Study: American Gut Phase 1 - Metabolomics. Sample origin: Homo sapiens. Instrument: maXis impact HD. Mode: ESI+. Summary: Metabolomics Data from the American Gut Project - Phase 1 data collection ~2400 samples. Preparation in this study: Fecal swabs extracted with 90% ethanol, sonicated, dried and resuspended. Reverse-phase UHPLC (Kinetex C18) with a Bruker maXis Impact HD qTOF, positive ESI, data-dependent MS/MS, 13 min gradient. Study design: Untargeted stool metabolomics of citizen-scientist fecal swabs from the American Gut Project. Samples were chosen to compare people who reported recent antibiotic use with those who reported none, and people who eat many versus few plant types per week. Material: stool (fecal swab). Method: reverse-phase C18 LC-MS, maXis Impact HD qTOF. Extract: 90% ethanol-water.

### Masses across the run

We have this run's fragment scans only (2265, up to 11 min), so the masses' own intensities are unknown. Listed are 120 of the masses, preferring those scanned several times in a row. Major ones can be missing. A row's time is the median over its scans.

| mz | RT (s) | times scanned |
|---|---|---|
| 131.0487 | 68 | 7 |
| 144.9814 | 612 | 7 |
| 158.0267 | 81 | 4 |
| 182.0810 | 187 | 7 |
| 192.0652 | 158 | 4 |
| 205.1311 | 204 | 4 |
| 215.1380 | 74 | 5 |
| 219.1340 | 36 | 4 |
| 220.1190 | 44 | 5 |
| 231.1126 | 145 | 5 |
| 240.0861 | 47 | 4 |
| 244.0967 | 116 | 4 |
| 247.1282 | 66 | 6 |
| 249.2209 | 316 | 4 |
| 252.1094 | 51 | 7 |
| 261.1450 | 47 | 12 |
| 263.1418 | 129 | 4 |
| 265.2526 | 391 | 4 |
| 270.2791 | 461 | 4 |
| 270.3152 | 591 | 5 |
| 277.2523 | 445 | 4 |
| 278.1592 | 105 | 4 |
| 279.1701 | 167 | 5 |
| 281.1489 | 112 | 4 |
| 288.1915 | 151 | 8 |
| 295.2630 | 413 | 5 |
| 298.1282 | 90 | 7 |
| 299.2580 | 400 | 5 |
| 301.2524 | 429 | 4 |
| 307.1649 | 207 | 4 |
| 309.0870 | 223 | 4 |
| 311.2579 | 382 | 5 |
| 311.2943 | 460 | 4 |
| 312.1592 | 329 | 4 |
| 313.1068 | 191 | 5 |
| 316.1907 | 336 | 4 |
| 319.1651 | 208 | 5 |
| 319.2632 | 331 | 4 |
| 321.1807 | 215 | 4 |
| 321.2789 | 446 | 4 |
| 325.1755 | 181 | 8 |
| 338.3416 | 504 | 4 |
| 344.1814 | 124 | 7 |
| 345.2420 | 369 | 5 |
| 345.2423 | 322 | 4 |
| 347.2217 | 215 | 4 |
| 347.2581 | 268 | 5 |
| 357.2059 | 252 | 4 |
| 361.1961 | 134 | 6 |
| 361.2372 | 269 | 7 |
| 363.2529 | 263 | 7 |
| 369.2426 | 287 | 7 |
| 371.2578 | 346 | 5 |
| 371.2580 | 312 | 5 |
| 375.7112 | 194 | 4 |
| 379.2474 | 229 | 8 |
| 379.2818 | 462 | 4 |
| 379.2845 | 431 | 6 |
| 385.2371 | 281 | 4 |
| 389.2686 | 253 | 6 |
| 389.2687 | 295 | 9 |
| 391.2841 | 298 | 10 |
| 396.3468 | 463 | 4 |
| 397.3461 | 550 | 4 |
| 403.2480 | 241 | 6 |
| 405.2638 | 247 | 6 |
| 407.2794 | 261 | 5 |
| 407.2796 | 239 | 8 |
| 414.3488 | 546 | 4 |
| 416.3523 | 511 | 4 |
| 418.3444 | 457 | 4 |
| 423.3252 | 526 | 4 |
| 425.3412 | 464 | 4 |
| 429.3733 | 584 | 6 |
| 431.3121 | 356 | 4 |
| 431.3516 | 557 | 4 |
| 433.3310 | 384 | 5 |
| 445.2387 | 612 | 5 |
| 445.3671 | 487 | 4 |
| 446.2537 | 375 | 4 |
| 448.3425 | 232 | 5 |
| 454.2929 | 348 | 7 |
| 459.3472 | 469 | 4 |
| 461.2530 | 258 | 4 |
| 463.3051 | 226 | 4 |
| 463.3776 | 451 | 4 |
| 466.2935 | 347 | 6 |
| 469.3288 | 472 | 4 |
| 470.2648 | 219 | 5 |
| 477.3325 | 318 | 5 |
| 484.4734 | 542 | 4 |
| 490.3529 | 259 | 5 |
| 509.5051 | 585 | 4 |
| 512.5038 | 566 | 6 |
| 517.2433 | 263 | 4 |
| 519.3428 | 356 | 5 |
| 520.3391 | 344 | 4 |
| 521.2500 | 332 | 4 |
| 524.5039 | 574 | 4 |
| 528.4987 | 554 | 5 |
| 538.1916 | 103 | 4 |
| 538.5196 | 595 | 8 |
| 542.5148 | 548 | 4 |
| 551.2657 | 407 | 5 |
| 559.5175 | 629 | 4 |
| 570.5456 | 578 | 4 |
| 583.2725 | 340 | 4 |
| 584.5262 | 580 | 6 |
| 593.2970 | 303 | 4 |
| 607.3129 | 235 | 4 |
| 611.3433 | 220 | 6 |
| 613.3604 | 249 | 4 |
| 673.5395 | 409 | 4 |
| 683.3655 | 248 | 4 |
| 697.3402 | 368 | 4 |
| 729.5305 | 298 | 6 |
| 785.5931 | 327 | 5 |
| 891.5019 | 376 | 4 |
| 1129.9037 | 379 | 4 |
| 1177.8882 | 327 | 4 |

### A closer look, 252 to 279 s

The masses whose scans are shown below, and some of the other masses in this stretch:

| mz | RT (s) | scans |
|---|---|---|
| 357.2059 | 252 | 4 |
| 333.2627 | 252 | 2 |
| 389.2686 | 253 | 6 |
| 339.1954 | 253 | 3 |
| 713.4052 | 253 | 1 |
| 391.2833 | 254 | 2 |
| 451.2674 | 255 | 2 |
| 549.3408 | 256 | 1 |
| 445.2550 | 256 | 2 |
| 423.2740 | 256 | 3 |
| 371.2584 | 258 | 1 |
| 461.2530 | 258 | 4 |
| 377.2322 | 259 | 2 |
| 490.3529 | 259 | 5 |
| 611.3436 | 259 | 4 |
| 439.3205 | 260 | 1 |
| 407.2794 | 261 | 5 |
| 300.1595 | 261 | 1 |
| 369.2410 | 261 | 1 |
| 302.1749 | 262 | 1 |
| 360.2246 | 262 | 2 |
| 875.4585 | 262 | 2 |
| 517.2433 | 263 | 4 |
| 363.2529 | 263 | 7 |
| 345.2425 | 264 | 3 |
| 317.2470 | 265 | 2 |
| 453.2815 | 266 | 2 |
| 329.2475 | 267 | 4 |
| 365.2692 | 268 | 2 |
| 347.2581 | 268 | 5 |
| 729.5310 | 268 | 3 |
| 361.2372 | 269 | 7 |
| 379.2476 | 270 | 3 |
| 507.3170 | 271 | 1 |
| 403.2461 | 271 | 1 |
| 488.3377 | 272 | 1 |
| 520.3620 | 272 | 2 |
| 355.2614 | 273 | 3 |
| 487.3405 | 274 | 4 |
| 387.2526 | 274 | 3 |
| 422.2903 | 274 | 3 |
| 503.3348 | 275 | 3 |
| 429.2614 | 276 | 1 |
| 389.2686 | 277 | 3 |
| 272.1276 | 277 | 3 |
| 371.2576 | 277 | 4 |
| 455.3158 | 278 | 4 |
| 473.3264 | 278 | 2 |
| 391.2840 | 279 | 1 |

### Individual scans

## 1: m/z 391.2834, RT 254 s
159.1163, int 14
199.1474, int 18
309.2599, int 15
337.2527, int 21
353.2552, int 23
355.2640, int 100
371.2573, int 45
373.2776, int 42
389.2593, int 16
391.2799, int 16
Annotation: The ion is C24H39O4+. A better scan would help confirm this.

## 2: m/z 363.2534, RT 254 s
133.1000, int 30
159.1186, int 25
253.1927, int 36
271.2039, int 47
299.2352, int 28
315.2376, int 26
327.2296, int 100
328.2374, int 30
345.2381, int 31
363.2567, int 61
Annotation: Unknown.

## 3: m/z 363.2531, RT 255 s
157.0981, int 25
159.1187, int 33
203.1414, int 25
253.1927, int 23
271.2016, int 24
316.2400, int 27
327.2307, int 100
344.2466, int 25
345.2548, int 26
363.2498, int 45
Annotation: The ion is C22H35O4+.

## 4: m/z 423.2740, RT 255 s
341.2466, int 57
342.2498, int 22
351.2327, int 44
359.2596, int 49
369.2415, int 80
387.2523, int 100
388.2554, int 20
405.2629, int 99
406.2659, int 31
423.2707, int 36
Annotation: Likely formula C24H38O6 ([M+H]+, ion C24H39O6+). Estimated probability 0.94. Likely class: Steroids and steroid derivatives.
Peaks: m/z 423.2707 C24H39O6+ (precursor); m/z 405.2629 C24H37O5+ loss of H2O; m/z 387.2523 C24H35O4+ loss of 2 H2O; m/z 369.2415 C24H33O3+ loss of 3 H2O; m/z 341.2466 C23H33O2+

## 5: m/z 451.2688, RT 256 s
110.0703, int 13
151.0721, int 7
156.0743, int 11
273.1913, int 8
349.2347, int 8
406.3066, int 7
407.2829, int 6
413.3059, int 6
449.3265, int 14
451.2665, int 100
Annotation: Small ions: 110.0703 C5H8N3+.

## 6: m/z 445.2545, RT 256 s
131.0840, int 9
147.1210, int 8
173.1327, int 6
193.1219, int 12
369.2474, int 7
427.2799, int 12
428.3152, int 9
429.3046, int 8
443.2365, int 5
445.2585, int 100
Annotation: Elutes with scan 4, and the two masses fit one molecule, C24H38O6, as [M+H]+ there and [M+Na]+ here. Going by this scan only: Small ions: 173.1327 C13H17+.

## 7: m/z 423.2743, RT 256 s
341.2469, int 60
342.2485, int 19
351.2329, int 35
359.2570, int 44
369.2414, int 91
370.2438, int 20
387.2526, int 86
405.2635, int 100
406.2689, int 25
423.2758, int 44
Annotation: The ion is C24H39O6+. Estimated probability 0.99. Likely class: Steroids and steroid derivatives.
Peaks: m/z 423.2758 C24H39O6+ (precursor); m/z 405.2635 C24H37O5+ loss of H2O; m/z 387.2526 C24H35O4+ loss of 2 H2O; m/z 369.2414 C24H33O3+ loss of 3 H2O; m/z 359.2570 C23H35O3+ loss of CH2O2 + H2O; m/z 341.2469 C23H33O2+

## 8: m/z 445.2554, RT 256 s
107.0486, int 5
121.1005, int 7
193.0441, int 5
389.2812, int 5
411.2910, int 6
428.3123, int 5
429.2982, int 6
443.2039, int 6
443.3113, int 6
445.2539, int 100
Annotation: Comes out with scan 4, and the two masses fit one molecule, C24H38O6, as [M+H]+ there and [M+Na]+ here. That would make the ion C24H38NaO6+.

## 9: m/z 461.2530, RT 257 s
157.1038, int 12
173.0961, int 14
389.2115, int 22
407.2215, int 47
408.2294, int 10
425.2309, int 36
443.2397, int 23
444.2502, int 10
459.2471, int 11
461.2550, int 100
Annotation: The ion is C26H37O7+. Estimated probability 0.97.
Peaks: m/z 461.2550 C26H37O7+ (precursor); m/z 444.2502 C26H36O6+•; m/z 425.2309 C26H33O5+ loss of 2 H2O; m/z 408.2294 C26H32O4+•; m/z 407.2215 C26H31O4+ loss of 3 H2O; m/z 389.2115 C26H29O3+; m/z 173.0961 C12H13O+

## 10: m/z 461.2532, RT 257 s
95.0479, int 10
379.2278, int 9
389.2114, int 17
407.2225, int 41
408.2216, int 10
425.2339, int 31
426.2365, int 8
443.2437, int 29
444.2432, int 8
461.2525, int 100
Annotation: The ion is C26H37O7+. A better scan would help confirm this.

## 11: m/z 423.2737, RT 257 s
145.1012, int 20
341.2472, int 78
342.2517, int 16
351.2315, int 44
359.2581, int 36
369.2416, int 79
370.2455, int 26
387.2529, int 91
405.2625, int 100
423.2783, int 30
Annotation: The ion is C24H39O6+. Estimated probability 0.99. Likely class: Steroids and steroid derivatives.
Peaks: m/z 405.2625 C24H37O5+ loss of H2O; m/z 387.2529 C24H35O4+ loss of 2 H2O; m/z 369.2416 C24H33O3+ loss of 3 H2O; m/z 359.2581 C23H35O3+ loss of CH2O2 + H2O; m/z 351.2315 C24H31O2+; m/z 341.2472 C23H33O2+; m/z 145.1012 C11H13+

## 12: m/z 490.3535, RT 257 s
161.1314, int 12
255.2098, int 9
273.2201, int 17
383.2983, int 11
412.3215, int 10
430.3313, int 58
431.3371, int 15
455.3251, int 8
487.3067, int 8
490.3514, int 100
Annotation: Tentative composition C29H48NO5+. Estimated probability 0.83. Likely class: Steroids and steroid derivatives.
Peaks: m/z 490.3514 C29H48NO5+ (precursor); m/z 430.3313 C27H44NO3+ loss of C2H4O2; m/z 412.3215 C27H42NO2+ loss of C2H6O3; m/z 273.2201 C19H29O+; m/z 255.2098 C19H27+; m/z 161.1314 C12H17+

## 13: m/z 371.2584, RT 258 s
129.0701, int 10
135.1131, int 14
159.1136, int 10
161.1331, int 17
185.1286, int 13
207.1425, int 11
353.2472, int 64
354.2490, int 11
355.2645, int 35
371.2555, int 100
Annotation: The ion is C24H35O3+. May be an in-source fragment.

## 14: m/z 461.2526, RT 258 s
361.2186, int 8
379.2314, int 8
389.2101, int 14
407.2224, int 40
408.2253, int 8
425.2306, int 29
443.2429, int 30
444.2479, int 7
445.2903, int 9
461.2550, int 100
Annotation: Likely formula C26H36O7 ([M+H]+, ion C26H37O7+). Estimated probability 0.92.
Peaks: m/z 461.2550 C26H37O7+ (precursor); m/z 443.2429 C26H35O6+ loss of H2O; m/z 425.2306 C26H33O5+ loss of 2 H2O; m/z 407.2224 C26H31O4+ loss of 3 H2O; m/z 389.2101 C26H29O3+

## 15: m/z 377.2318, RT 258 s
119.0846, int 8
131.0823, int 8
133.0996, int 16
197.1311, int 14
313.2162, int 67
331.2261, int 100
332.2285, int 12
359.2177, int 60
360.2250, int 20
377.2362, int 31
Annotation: The ion is C22H33O5+. Estimated probability 1.00.
Peaks: m/z 331.2261 C21H31O3+ loss of CH2O2; m/z 313.2162 C21H29O2+ loss of CH2O2 + H2O; m/z 197.1311 C15H17+ loss of C7H16O5; m/z 119.0846 C9H11+

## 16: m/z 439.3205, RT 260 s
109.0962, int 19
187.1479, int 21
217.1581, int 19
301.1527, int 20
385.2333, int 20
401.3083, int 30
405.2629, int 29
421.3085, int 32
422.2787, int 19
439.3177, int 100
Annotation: Tentative composition C29H43O3+.

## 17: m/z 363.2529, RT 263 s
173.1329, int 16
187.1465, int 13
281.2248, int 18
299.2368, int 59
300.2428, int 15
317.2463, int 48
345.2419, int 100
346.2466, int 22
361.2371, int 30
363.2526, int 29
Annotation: Likely formula C22H34O4 ([M+H]+, ion C22H35O4+). Estimated probability 0.93.
Peaks: m/z 363.2526 C22H35O4+ (precursor); m/z 345.2419 C22H33O3+ loss of H2O; m/z 317.2463 C21H33O2+ loss of CH2O2; m/z 299.2368 C21H31O+ loss of CH2O2 + H2O; m/z 281.2248 C21H29+; m/z 173.1329 C13H17+ loss of C9H18O4

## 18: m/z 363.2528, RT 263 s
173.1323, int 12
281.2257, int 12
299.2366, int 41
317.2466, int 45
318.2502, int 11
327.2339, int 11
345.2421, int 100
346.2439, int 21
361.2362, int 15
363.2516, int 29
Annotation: Likely formula C22H34O4 ([M+H]+, ion C22H35O4+). Estimated probability 0.94.
Peaks: m/z 363.2516 C22H35O4+ (precursor); m/z 345.2421 C22H33O3+ loss of H2O; m/z 317.2466 C21H33O2+ loss of CH2O2; m/z 299.2366 C21H31O+ loss of CH2O2 + H2O; m/z 281.2257 C21H29+; m/z 173.1323 C13H17+ loss of C9H18O4

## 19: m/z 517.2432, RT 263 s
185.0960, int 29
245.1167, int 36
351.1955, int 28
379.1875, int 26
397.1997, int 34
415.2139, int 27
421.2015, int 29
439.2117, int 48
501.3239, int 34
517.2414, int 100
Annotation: Likely formula C28H36O9 ([M+H]+, ion C28H37O9+). Estimated probability 0.93.
Peaks: m/z 517.2414 C28H37O9+ (precursor); m/z 439.2117 C26H31O6+ loss of C2H6O3; m/z 421.2015 C26H29O5+; m/z 397.1997 C24H29O5+ loss of C4H8O4; m/z 351.1955 C23H27O3+ loss of C5H10O6; m/z 245.1167 C15H17O3+; m/z 185.0960 C13H13O+

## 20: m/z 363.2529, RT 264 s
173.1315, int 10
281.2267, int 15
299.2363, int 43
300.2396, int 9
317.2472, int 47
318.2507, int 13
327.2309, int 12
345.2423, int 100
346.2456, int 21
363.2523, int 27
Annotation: Likely formula C22H34O4 ([M+H]+, ion C22H35O4+). Estimated probability 0.94.
Peaks: m/z 363.2523 C22H35O4+ (precursor); m/z 345.2423 C22H33O3+ loss of H2O; m/z 327.2309 C22H31O2+ loss of 2 H2O; m/z 317.2472 C21H33O2+ loss of CH2O2; m/z 299.2363 C21H31O+ loss of CH2O2 + H2O; m/z 281.2267 C21H29+; m/z 173.1315 C13H17+ loss of C9H18O4

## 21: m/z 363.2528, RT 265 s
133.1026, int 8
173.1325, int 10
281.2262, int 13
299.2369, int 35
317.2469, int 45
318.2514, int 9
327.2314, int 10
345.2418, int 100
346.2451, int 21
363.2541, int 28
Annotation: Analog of Hecogenin (CC1CCC2(OC1)OC1CC3C4CCC5CC(O)CCC5(C)C4CC(=O)C3(C)C1C2C); mass difference -68.0626, -C5H8. (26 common, 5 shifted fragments) Likely C22H34O4, observed as [M+H]+. The scaffold is a hypothesis.
Peaks: m/z 363.2541 C22H35O4+ (precursor); m/z 345.2418 C22H33O3+ loss of H2O; m/z 327.2314 C22H31O2+ loss of 2 H2O; m/z 317.2469 C21H33O2+ loss of CH2O2; m/z 299.2369 C21H31O+ loss of CH2O2 + H2O; m/z 281.2262 C21H29+; m/z 173.1325 C13H17+ loss of C9H18O4

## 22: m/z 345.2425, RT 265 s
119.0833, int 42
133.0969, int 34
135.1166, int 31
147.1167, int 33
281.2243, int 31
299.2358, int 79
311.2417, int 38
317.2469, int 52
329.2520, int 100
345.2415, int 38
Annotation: The ion is C22H33O3+. Much of the strong signal is not assigned to this ion.

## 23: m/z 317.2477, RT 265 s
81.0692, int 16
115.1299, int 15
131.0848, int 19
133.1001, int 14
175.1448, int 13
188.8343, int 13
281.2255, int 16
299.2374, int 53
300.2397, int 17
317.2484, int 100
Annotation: The ion is C21H33O2+.

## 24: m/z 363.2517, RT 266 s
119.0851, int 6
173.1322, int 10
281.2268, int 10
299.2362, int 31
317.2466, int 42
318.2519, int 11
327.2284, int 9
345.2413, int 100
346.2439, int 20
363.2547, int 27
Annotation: Likely formula C22H34O4 ([M+H]+, ion C22H35O4+). Estimated probability 0.94.
Peaks: m/z 363.2547 C22H35O4+ (precursor); m/z 345.2413 C22H33O3+ loss of H2O; m/z 317.2466 C21H33O2+ loss of CH2O2; m/z 299.2362 C21H31O+ loss of CH2O2 + H2O; m/z 281.2268 C21H29+; m/z 173.1322 C13H17+ loss of C9H18O4; m/z 119.0851 C9H11+

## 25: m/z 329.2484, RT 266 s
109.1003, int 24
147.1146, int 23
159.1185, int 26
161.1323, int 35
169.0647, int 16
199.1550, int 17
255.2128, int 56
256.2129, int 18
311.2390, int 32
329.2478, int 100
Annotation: The ion is C22H33O2+. A better scan would help confirm this.

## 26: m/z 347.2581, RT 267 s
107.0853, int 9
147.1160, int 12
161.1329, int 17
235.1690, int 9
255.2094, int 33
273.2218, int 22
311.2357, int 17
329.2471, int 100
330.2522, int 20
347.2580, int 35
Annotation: The ion is C22H35O3+. Estimated probability 1.00. Likely class: Steroids and steroid derivatives.
Peaks: m/z 347.2580 C22H35O3+ (precursor); m/z 329.2471 C22H33O2+ loss of H2O; m/z 311.2357 C22H31O+ loss of 2 H2O; m/z 273.2218 C19H29O+ loss of C3H6O2; m/z 255.2094 C19H27+ loss of C3H8O3; m/z 235.1690 C15H23O2+ loss of C7H12O; m/z 161.1329 C12H17+ loss of C10H18O3; m/z 147.1160 C11H15+; m/z 107.0853 C8H11+
Ranked candidates: CC1C(=O)OC2CC3C4CCC5CC(O)CCC5(C)C4CCC3(C)C21 as [M+H]+, p=13%; Dinordeoxycholic acid, CC(C(=O)O)C1CCC2C3CCC4CC(O)CCC4(C)C3CC(O)C12C as [M+H-H2O]+, p=6%; Bis-nor-chenodeoxycholic-acid, CC(C(=O)O)C1CCC2C3C(O)CC4CC(O)CCC4(C)C3CCC12C as [M+H-H2O]+, p=4%; other, p=77%

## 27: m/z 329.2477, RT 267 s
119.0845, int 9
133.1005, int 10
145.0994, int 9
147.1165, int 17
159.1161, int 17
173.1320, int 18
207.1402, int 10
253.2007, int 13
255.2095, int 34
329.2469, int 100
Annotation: The ion is C22H33O2+.

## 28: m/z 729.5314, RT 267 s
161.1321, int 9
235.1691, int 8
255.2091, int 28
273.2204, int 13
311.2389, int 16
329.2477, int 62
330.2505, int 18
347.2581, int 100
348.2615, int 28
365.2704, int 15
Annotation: Tentative composition C44H73O8+. Estimated probability 0.58.
Peaks: m/z 347.2581 C22H35O3+; m/z 329.2477 C22H33O2+; m/z 273.2204 C19H29O+; m/z 255.2091 C19H27+; m/z 235.1691 C15H23O2+; m/z 161.1321 C12H17+

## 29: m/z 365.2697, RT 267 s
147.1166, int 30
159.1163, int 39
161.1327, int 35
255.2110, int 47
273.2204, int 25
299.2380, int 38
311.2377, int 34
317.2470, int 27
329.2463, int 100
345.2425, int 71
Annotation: Likely formula C22H36O4 ([M+H]+, ion C22H37O4+). Estimated probability 0.91. Likely class: Steroids and steroid derivatives.
Peaks: m/z 329.2463 C22H33O2+ loss of 2 H2O; m/z 317.2470 C21H33O2+ loss of CH4O2; m/z 311.2377 C22H31O+ loss of 3 H2O; m/z 273.2204 C19H29O+ loss of C3H8O3; m/z 255.2110 C19H27+; m/z 161.1327 C12H17+; m/z 159.1163 C12H15+; m/z 147.1166 C11H15+

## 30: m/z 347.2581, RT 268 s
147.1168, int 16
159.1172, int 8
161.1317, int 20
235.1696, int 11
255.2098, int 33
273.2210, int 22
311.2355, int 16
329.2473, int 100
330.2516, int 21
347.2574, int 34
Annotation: Comes out with scan 29, and the two masses fit one molecule, C22H36O4, as [M+H]+ there and [M+H-H2O]+ here. So this ion is probably C22H35O3+.
Peaks: m/z 347.2574 C22H35O3+ (precursor); m/z 329.2473 C22H33O2+ loss of H2O; m/z 311.2355 C22H31O+ loss of 2 H2O; m/z 255.2098 C19H27+ loss of C3H8O3; m/z 235.1696 C15H23O2+ loss of C7H12O; m/z 161.1317 C12H17+ loss of C10H18O3; m/z 159.1172 C12H15+ loss of C10H20O3; m/z 147.1168 C11H15+

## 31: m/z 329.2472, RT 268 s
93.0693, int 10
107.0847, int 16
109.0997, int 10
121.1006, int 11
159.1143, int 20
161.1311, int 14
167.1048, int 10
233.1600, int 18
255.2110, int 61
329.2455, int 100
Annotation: Elutes with scan 29, and together they fit one molecule, C22H36O4, as [M+H]+ there and [M+H-2H2O]+ here. So this ion is probably C22H33O2+.
Peaks: m/z 329.2455 C22H33O2+ (precursor); m/z 255.2110 C19H27+ loss of C3H6O2; m/z 121.1006 C9H13+; m/z 107.0847 C8H11+; m/z 93.0693 C7H9+
Ranked candidates: CC1C(=O)OC2CC3C4CCC5CC=CCC5(C)C4CCC3(C)C21 as [M+H]+, p=10%; 3Beta-Hydroxy-23,24-Bisnorchol-5-Enic Acid, CC(C(=O)O)C1CCC2C3CC=C4CC(O)CCC4(C)C3CCC12C as [M+H-H2O]+, p=6%; CC1C(=O)OC12CCC1C3CC=C4CCCCC4(C)C3CCC12C as [M+H]+, p=4%; other, p=80%

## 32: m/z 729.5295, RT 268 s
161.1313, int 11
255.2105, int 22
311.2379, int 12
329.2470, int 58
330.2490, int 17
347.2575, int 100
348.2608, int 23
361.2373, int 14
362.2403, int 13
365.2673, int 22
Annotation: Comes out with scan 29, and together they fit one molecule, C22H36O4, as [M+H]+ there and [2M+H]+ here. The ion is then C44H73O8+.
Peaks: m/z 365.2673 C22H37O4+; m/z 361.2373 C22H33O4+; m/z 347.2575 C22H35O3+; m/z 329.2470 C22H33O2+; m/z 255.2105 C19H27+; m/z 161.1313 C12H17+

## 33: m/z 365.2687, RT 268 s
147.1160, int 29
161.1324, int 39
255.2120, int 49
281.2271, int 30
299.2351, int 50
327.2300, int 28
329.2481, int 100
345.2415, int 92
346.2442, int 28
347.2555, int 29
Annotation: Likely formula C22H36O4 ([M+H]+, ion C22H37O4+).

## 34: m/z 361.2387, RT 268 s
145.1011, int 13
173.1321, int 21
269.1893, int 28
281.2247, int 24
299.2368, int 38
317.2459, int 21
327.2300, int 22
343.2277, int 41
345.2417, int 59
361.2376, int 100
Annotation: Likely formula C22H32O4 ([M+H]+, ion C22H33O4+).

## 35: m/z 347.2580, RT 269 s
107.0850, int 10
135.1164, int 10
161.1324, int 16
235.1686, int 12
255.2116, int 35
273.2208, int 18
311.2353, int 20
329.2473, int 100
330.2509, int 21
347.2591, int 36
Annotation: Comes out with scan 29, and together they fit one molecule, C22H36O4, as [M+H]+ there and [M+H-H2O]+ here. So this ion is probably C22H35O3+.
Peaks: m/z 347.2591 C22H35O3+ (precursor); m/z 329.2473 C22H33O2+ loss of H2O; m/z 311.2353 C22H31O+ loss of 2 H2O; m/z 273.2208 C19H29O+ loss of C3H6O2; m/z 235.1686 C15H23O2+ loss of C7H12O; m/z 161.1324 C12H17+ loss of C10H18O3; m/z 135.1164 C10H15+; m/z 107.0850 C8H11+

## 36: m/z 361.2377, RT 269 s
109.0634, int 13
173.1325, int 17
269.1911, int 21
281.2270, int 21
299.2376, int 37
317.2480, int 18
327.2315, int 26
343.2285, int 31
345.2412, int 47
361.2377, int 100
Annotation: Likely formula C22H32O4 ([M+H]+, ion C22H33O4+).

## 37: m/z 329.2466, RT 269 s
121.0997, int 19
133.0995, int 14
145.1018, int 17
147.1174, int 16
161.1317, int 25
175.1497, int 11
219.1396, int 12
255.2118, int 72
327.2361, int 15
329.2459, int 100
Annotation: Elutes with scan 29, and the two masses fit one molecule, C22H36O4, as [M+H]+ there and [M+H-2H2O]+ here. So this ion is probably C22H33O2+.

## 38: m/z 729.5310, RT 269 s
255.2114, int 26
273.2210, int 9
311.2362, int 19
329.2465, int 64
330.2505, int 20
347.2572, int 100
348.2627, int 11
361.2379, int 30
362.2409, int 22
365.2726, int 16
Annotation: Comes out with scan 29, and the two masses fit one molecule, C22H36O4, as [M+H]+ there and [2M+H]+ here. So this ion is probably C44H73O8+.
Peaks: m/z 361.2379 C22H33O4+; m/z 347.2572 C22H35O3+; m/z 329.2465 C22H33O2+; m/z 311.2362 C22H31O+; m/z 273.2210 C19H29O+

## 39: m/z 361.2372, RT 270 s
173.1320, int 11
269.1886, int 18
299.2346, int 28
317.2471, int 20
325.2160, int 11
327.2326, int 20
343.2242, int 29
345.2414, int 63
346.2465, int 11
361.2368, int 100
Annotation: Likely formula C22H32O4 ([M+H]+, ion C22H33O4+).

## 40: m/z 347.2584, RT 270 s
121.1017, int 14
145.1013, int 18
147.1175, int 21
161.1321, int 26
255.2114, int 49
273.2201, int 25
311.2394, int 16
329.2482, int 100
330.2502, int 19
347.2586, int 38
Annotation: Appears at about the same time as scan 29, and the two masses fit one molecule, C22H36O4, as [M+H]+ there and [M+H-H2O]+ here. That would make the ion C22H35O3+.
Peaks: m/z 347.2586 C22H35O3+ (precursor); m/z 329.2482 C22H33O2+ loss of H2O; m/z 273.2201 C19H29O+ loss of C3H6O2; m/z 161.1321 C12H17+ loss of C10H18O3; m/z 145.1013 C11H13+; m/z 121.1017 C9H13+
Ranked candidates: CC1C(=O)OC2CC3C4CCC5CC(O)CCC5(C)C4CCC3(C)C21 as [M+H]+, p=13%; Dinordeoxycholic acid, CC(C(=O)O)C1CCC2C3CCC4CC(O)CCC4(C)C3CC(O)C12C as [M+H-H2O]+, p=6%; Bis-nor-chenodeoxycholic-acid, CC(C(=O)O)C1CCC2C3C(O)CC4CC(O)CCC4(C)C3CCC12C as [M+H-H2O]+, p=4%; other, p=77%

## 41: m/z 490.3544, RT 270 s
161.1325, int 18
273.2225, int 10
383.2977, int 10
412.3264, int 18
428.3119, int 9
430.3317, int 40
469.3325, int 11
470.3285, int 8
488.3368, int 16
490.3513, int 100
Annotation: The ion is C29H48NO5+. A better scan would help confirm this.

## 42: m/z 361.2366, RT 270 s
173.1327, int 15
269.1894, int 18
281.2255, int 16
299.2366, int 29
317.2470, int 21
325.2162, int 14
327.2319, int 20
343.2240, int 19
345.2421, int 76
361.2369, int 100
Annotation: The ion is C22H33O4+.

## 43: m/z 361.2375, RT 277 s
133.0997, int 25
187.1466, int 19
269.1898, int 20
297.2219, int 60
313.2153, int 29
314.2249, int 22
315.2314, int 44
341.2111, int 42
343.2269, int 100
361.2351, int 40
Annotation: Likely formula C22H32O4 ([M+H]+, ion C22H33O4+). Estimated probability 0.89.
Peaks: m/z 361.2351 C22H33O4+ (precursor); m/z 343.2269 C22H31O3+ loss of H2O; m/z 315.2314 C21H31O2+ loss of CH2O2; m/z 313.2153 C21H29O2+ loss of CH4O2; m/z 297.2219 C21H29O+ loss of CH2O2 + H2O; m/z 269.1898 C19H25O+ loss of C3H8O3
Ranked candidates for C22H32O4 [M+H]+: CC(C(=O)O)C1CCC2C3CCC4CC5CCC4(C)C3(O5)C(=O)CC12C, p=10%; CC(=O)C1(O)CCC2C3CC=C4CC(OC=O)CCC4(C)C3CCC21C, p=3%; CC(=O)C1(C(=O)O)CCC2C3CC=C4CC(O)CCC4(C)C3CCC21C, p=3%; other, p=84%

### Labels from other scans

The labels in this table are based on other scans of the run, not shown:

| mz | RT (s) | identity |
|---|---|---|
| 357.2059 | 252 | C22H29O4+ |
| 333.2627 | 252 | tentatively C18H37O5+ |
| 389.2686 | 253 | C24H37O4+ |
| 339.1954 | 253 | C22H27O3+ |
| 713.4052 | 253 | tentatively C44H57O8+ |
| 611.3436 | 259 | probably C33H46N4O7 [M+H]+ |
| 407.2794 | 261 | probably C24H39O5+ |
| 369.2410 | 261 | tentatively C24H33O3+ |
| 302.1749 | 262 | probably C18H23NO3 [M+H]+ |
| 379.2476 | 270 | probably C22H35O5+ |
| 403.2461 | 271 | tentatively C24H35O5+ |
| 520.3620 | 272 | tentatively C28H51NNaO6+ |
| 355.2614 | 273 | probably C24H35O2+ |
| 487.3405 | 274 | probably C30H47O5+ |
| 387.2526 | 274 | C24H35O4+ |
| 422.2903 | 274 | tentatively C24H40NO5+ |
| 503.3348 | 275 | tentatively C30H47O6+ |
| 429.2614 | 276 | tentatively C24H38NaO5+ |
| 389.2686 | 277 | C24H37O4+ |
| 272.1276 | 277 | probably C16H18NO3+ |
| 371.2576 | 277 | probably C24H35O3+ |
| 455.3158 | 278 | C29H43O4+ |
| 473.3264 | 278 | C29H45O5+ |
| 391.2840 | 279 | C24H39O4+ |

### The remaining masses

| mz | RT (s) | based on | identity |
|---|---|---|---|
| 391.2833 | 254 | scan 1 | probably C24H39O4+ |
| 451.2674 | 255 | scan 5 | unknown |
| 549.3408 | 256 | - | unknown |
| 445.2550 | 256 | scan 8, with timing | probably [M+Na]+ of the molecule that gives 423.2740 (C24H38O6) |
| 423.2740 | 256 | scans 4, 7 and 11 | probably C24H38O6 [M+H]+ |
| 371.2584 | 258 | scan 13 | probably C24H35O3+ |
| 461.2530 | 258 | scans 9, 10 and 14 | probably C26H36O7 [M+H]+ |
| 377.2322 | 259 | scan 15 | C22H33O5+ |
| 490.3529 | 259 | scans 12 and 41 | tentatively C29H48NO5+ |
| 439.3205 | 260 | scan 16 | tentatively C29H43O3+ |
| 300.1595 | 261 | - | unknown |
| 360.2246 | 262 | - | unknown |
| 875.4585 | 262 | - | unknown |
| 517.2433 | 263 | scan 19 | probably C28H36O9 [M+H]+ |
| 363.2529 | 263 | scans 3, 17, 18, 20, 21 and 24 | probably C22H34O4 [M+H]+ |
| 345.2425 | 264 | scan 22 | probably C22H33O3+ (the spectrum may be mixed) |
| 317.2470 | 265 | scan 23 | probably C21H33O2+ |
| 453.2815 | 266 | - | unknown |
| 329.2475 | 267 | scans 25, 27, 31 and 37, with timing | probably [M+H-2H2O]+ of the molecule that gives 365.2692 (C22H36O4) |
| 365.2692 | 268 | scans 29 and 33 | probably C22H36O4 [M+H]+ |
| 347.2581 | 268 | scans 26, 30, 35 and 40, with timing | probably [M+H-H2O]+ of the molecule that gives 365.2692 (C22H36O4) |
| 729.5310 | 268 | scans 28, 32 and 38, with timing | probably [2M+H]+ of the molecule that gives 365.2692 (C22H36O4) |
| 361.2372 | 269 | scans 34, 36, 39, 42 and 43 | probably C22H32O4 [M+H]+ |
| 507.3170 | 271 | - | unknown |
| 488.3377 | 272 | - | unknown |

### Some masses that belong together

- At 256 s, 2 masses probably come from one molecule, C24H38O6: 423.2740 [M+H]+ and 445.2550 [M+Na]+.
- At 268 s, 4 masses probably come from one molecule, C22H36O4: 365.2692 [M+H]+, 347.2581 [M+H-H2O]+, 329.2475 [M+H-2H2O]+ and 729.5310 [2M+H]+.